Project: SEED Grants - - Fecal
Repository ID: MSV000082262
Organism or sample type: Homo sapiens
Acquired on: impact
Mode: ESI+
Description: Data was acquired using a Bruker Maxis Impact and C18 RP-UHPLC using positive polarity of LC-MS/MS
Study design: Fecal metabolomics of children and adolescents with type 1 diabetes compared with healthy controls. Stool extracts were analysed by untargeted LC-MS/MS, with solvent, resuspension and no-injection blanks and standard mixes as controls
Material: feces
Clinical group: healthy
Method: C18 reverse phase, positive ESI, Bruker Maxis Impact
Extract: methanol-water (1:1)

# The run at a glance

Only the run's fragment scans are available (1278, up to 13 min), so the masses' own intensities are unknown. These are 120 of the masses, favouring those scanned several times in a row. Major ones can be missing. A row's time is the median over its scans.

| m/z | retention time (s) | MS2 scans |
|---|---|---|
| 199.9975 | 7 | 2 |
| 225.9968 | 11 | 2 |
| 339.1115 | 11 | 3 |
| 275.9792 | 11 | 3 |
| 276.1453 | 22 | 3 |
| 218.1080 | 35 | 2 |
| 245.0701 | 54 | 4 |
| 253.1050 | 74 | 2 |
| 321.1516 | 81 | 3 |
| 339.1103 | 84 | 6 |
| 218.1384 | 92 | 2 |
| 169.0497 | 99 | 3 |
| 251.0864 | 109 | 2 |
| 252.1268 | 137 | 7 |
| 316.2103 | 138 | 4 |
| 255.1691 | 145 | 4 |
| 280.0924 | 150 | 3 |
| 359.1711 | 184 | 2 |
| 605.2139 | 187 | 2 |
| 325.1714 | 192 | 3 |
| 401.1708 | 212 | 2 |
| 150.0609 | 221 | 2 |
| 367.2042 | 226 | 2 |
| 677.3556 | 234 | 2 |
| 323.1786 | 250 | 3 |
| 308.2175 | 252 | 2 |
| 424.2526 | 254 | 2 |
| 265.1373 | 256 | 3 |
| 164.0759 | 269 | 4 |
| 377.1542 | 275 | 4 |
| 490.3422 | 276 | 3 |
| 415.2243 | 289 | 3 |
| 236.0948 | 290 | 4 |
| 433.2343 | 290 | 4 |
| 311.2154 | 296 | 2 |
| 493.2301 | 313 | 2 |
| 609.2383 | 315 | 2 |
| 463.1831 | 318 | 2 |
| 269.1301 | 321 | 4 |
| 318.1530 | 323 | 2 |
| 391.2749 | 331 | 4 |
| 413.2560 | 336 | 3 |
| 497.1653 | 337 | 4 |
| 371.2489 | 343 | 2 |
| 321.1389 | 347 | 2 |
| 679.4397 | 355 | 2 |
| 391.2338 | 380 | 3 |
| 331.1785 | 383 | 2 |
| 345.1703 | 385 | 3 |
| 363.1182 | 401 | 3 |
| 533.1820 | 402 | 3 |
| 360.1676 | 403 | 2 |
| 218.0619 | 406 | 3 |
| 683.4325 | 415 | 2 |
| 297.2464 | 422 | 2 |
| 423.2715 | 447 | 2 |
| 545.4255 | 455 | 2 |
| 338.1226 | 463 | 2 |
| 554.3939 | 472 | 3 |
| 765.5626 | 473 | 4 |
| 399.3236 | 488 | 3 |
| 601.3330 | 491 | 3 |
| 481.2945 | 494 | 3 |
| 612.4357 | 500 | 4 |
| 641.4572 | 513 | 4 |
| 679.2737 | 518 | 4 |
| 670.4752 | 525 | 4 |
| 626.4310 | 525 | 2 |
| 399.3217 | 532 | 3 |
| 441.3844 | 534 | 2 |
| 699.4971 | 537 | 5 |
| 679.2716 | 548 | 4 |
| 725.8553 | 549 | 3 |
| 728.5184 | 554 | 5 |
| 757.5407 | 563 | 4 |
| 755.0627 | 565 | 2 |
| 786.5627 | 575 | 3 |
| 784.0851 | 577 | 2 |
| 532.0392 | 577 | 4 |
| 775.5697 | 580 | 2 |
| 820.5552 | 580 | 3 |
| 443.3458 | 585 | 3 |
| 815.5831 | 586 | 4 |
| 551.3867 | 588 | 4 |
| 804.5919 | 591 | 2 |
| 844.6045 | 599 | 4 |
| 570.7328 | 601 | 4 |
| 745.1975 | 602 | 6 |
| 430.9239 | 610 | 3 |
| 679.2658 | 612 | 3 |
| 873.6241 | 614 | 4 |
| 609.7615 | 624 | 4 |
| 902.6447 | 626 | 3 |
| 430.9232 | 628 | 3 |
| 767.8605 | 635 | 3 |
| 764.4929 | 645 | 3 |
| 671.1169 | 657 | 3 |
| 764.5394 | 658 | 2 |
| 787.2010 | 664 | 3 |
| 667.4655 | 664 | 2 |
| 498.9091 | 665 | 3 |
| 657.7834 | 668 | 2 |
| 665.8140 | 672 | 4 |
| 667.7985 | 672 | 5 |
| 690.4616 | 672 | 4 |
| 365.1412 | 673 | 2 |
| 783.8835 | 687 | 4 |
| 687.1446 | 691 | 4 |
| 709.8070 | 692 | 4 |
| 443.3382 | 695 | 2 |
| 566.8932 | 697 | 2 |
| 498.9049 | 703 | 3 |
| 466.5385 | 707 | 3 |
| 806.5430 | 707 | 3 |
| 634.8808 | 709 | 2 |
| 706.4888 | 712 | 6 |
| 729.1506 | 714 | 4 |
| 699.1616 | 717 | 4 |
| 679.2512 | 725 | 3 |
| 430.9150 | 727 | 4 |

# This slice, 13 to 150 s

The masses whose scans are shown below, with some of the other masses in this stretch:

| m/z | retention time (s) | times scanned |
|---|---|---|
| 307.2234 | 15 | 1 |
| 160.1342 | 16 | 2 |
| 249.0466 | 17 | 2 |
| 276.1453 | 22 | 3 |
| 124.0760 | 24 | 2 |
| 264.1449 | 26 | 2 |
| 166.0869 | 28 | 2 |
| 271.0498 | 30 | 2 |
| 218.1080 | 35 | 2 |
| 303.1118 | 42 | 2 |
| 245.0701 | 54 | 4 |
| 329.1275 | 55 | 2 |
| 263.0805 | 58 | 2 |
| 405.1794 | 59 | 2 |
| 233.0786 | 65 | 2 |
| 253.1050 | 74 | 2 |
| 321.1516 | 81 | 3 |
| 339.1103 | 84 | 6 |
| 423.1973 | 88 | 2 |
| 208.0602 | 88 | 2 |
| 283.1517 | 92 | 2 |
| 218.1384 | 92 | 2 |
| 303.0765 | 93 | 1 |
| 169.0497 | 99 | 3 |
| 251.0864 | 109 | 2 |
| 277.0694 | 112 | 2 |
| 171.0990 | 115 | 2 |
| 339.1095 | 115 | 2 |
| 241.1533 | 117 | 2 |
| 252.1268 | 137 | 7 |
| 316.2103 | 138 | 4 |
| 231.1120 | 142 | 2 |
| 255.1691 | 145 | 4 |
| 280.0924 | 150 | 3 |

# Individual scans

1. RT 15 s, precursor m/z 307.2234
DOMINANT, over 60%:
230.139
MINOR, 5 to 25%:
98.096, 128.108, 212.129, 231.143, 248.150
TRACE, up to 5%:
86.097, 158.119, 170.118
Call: Tentative composition C14H31N2O5+. (p = 0.70).
Structure candidates for C14H31N2O5 [M]+, most likely first: 0.09 C[N+](C)(C)CCCCCNC1C(O)OC(CO)C(O)C1O (in silico) | 0.07 C[N+](C)(C)CCCCCNC(C=O)C(O)C(O)C(O)CO (in silico) | 0.84 other
Peaks: 98.096: C6H12N+ | 128.108: C7H14NO+ | 212.129: C11H18NO3+ | 230.139: C11H20NO4+ | 248.150: C11H22NO5+

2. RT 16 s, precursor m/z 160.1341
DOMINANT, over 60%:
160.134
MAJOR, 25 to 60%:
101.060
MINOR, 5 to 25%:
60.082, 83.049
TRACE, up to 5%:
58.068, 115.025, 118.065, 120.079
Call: Ion formula C8H18NO2+; adduct and structure open. (p = 1.00).
Peaks: 60.082: C3H10N+ | 83.049: C5H7O+ | 101.060: C5H9O2+ | 160.134: precursor

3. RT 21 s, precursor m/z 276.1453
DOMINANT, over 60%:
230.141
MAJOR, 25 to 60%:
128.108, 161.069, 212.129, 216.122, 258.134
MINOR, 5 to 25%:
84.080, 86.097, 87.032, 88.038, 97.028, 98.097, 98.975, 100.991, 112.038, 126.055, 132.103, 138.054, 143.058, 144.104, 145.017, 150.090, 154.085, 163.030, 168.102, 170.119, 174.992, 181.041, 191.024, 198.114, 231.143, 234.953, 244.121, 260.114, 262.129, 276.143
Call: Ion formula C12H22NO6+; adduct and structure open. (p = 1.00). Class: Carboxylic acids and derivatives.
Peaks: 84.080: C5H10N+ | 86.097: C5H12N+ | 88.038: C3H6NO2+ | 97.028: C5H5O2+ | 98.097: C6H12N+ | 112.038: C5H6NO2+ | 126.055: C6H8NO2+ | 128.108: C7H14NO+ | 132.103: C6H14NO2+ | 138.054: C7H8NO2+ | 150.090: C9H12NO+ | 154.085: C8H12NO2+ | 168.102: C9H14NO2+ | 170.119: C9H16NO2+ | 198.114: C10H16NO3+ | 212.129: C11H18NO3+ | 216.122: C10H18NO4+ | 230.141: C11H20NO4+ | 244.121: C11H18NO5+ | 258.134: C12H20NO5+ | 260.114: C11H18NO6+ | 262.129: C11H20NO6+ | 276.143: precursor

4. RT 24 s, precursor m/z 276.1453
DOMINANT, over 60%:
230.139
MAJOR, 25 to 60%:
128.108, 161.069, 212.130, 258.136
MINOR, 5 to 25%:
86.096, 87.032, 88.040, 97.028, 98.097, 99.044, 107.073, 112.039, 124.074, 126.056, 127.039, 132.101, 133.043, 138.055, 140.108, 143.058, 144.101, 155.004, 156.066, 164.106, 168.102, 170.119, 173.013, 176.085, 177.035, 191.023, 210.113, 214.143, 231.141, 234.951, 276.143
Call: Ion formula C12H22NO6+; adduct and structure open. (p = 1.00).
Structure candidates for C12H23NO7 [M+H-H2O]+, most likely first: 0.18 CC(C)CC(NCC(=O)C(O)C(O)C(O)CO)C(=O)O | 0.16 CC(C)CC(NC(C=O)C(O)C(O)C(O)CO)C(=O)O | 0.66 other
Peaks: 86.096: C5H12N+ | 88.040: C3H6NO2+ | 97.028: C5H5O2+ | 98.097: C6H12N+ | 99.044: C5H7O2+ | 112.039: C5H6NO2+ | 124.074: C7H10NO+ | 126.056: C6H8NO2+ | 127.039: C6H7O3+ | 128.108: C7H14NO+ | 132.101: C6H14NO2+ | 138.055: C7H8NO2+ | 140.108: C8H14NO+ | 144.101: C7H14NO2+ | 156.066: C7H10NO3+ | 164.106: C10H14NO+ | 168.102: C9H14NO2+ | 170.119: C9H16NO2+ | 210.113: C11H16NO3+ | 212.130: C11H18NO3+ | 214.143: C11H20NO3+ | 230.139: C11H20NO4+ | 258.136: C12H20NO5+ | 276.143: precursor

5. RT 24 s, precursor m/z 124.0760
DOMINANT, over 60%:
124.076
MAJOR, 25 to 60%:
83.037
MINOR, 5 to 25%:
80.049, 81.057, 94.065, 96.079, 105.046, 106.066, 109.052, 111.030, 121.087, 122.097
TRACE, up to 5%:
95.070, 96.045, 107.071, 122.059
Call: C7H10NO+; most likely C7H9NO as [M+H]+. No structure assigned. (p = 0.96).
Peaks: 80.049: C5H6N+ | 94.065: C6H8N+ | 96.045: C5H6NO+ | 96.079: C6H10N+ | 106.066: C7H8N+ | 124.076: precursor

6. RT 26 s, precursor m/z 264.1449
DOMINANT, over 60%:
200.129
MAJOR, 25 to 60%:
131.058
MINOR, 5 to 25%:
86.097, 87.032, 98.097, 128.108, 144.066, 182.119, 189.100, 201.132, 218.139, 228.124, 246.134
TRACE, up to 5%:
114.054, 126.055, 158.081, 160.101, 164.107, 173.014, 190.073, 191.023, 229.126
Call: C11H22NO6+; most likely C11H21NO6 as [M+H]+. No structure assigned. (p = 0.97).
Structure candidates for C11H21NO6 [M+H]+, most likely first: 0.19 CC(C)CC(NCC(=O)C(O)C(O)CO)C(=O)O | 0.16 CC(C)CC(NCC1(O)OCC(O)C1O)C(=O)O (in silico) | 0.65 other
Peaks: 86.097: C5H12N+ | 98.097: C6H12N+ | 126.055: C6H8NO2+ | 128.108: C7H14NO+ | 144.066: C6H10NO3+ | 182.119: C10H16NO2+ | 190.073: C7H12NO5+ | 200.129: C10H18NO3+ | 218.139: C10H20NO4+ | 228.124: C11H18NO4+ | 246.134: C11H20NO5+

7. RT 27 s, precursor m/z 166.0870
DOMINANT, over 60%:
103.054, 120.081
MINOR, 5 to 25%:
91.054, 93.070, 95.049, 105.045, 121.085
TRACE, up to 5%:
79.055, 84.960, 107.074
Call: Level 2: Phenylalanine | C9H11NO2 | [M+H]+ | C(N)(Cc1ccccc1)C(=O)O.
Peaks: 79.055: C6H7+ | 91.054: C7H7+ benzyl/tropylium | 93.070: C7H9+ | 95.049: C6H7O+ | 103.054: C8H7+ | 120.081: C8H10N+ phenylalanine immonium

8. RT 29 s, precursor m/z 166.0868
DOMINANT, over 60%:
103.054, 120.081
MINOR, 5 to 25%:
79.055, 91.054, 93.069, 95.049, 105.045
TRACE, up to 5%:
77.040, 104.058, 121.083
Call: C9H11NO2, seen as [M+H]+. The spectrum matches Phenylalanine, NC(Cc1ccccc1)C(=O)O (MSI level 2).
Peaks: 79.055: C6H7+ | 91.054: C7H7+ benzyl/tropylium | 93.069: C7H9+ | 95.049: C6H7O+ | 103.054: C8H7+ | 120.081: C8H10N+ phenylalanine immonium

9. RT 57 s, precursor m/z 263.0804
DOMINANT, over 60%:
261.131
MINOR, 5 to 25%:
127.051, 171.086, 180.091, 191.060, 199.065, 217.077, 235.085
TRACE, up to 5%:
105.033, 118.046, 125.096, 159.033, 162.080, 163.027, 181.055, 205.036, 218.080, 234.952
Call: Mass differences fit CH2O2 to 217.077, CH2O2 + H2O to 199.065.

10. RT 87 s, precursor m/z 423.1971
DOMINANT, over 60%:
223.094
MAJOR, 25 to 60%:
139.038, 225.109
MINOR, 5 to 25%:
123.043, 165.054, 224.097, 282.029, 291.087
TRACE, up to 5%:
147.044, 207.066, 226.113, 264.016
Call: Tentative composition C20H32NaO8+. This scan alone may not settle the call. (p = 0.84).
Peaks: 223.094: C10H16NaO4+ | 225.109: C10H18NaO4+ | 291.087: C13H16NaO6+

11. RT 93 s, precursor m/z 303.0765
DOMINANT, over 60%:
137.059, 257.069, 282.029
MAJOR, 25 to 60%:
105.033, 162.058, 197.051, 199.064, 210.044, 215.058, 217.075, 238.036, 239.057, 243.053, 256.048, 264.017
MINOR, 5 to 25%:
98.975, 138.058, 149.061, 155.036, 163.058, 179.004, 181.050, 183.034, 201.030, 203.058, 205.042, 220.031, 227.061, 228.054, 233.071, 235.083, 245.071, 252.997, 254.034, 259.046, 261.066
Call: Mass differences fit CH2O2 to 257.069, C2H4O2 to 243.053, C3H2O3 to 217.075, C2H8NO4P to 162.058.

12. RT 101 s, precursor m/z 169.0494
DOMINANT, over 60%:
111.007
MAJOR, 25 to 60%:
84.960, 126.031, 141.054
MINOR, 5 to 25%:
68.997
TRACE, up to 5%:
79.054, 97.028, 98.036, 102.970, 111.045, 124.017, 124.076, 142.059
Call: Ion formula C8H9O4+; adduct and structure open. (p = 1.00). Class: Organooxygen compounds.
Peaks: 68.997: C3HO2+ | 79.054: C6H7+ | 97.028: C5H5O2+ | 111.007: C5H3O3+ | 111.045: C6H7O2+ | 141.054: C7H9O3+

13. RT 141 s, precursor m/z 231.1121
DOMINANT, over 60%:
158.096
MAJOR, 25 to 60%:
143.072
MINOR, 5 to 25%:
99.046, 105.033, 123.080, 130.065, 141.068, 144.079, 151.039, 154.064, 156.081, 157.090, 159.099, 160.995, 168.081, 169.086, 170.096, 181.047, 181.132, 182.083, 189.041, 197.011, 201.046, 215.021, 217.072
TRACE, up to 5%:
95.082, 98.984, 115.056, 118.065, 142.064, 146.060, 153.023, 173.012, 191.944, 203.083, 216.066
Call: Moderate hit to Tetrahydroharman-3-carboxylic acid, C(=O)(O)C1Cc2c([nH]c3ccccc23)C(C)N1; C13H14N2O2 as [M+H]+. The formula is firmer than the structure.
Peaks: 118.065: C8H8N+ | 130.065: C9H8N+ | 142.064: C10H8N+ | 146.060: C9H8NO+ | 154.064: C11H8N+ | 156.081: C11H10N+ | 158.096: C11H12N+ | 168.081: C12H10N+ | 170.096: C12H12N+

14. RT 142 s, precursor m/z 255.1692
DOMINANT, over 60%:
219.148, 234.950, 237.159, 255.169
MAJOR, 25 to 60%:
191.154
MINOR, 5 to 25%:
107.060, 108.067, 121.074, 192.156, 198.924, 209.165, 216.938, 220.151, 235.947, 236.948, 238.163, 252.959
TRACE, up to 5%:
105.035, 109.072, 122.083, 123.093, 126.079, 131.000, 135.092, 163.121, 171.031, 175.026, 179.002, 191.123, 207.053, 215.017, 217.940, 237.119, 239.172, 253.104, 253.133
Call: C13H23N2O3+; most likely C13H22N2O3 as [M+H]+. No structure assigned. (p = 0.97).
Peaks: 105.035: C7H5O+ | 107.060: C6H7N2+ | 108.067: C3H10NO3+ | 135.092: C8H11N2+ | 191.154: C12H19N2+ | 209.165: C12H21N2O+ | 219.148: C13H19N2O+ | 237.159: C13H21N2O2+ | 255.169: precursor

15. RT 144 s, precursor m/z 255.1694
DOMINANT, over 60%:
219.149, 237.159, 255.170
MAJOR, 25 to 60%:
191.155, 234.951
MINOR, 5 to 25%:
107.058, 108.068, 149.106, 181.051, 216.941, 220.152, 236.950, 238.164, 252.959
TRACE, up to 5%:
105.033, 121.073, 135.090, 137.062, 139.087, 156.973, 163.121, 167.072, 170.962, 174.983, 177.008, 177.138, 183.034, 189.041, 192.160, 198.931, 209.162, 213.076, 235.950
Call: C13H23N2O3+; most likely C13H22N2O3 as [M+H]+. No structure assigned. (p = 0.97). Class: Hydroxy acids and derivatives.
Peaks: 105.033: C7H5O+ | 167.072: C9H11O3+ | 191.155: C12H19N2+ | 219.149: C13H19N2O+ | 237.159: C13H21N2O2+ | 255.170: precursor

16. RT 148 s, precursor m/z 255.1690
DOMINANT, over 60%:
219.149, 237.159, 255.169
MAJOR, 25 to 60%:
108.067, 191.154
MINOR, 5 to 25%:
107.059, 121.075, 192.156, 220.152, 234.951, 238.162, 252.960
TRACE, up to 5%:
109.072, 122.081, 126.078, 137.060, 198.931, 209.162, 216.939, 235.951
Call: C13H23N2O3+; most likely C13H22N2O3 as [M+H]+. No structure assigned. (p = 0.95).
Peaks: 107.059: C6H7N2+ | 108.067: C3H10NO3+ | 121.075: C7H9N2+ | 191.154: C12H19N2+ | 219.149: C13H19N2O+ | 237.159: C13H21N2O2+ | 255.169: precursor

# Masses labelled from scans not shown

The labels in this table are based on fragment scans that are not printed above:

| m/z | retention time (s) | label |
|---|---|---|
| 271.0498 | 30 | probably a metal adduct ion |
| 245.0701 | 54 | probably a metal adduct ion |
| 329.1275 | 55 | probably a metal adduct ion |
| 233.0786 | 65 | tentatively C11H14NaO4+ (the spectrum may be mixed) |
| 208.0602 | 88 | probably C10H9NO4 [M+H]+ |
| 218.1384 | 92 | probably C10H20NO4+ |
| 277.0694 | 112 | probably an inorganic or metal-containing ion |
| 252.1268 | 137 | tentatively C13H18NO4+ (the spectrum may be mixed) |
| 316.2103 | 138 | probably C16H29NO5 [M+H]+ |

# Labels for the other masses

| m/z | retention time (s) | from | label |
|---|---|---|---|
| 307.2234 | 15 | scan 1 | tentatively C14H31N2O5+ |
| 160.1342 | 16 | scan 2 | C8H18NO2+ |
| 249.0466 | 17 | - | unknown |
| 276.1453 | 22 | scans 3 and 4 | C12H22NO6+ |
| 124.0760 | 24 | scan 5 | probably C7H9NO [M+H]+ |
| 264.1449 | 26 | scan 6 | probably C11H21NO6 [M+H]+ |
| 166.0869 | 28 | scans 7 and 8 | putatively Phenylalanine, C9H11NO2 [M+H]+ |
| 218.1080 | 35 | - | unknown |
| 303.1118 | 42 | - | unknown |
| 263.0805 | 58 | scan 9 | unknown |
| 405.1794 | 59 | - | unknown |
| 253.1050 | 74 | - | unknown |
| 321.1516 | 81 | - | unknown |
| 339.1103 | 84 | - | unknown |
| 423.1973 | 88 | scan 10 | tentatively C20H32NaO8+ |
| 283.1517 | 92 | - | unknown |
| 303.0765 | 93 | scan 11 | unknown |
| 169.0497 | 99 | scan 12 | C8H9O4+ |
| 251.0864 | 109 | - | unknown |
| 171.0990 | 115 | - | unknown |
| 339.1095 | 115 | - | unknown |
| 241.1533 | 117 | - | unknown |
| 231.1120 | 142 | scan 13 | tentatively Tetrahydroharman-3-carboxylic acid or an isomer, C13H14N2O2 [M+H]+ |
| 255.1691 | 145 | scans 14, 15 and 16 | probably C13H22N2O3 [M+H]+ |
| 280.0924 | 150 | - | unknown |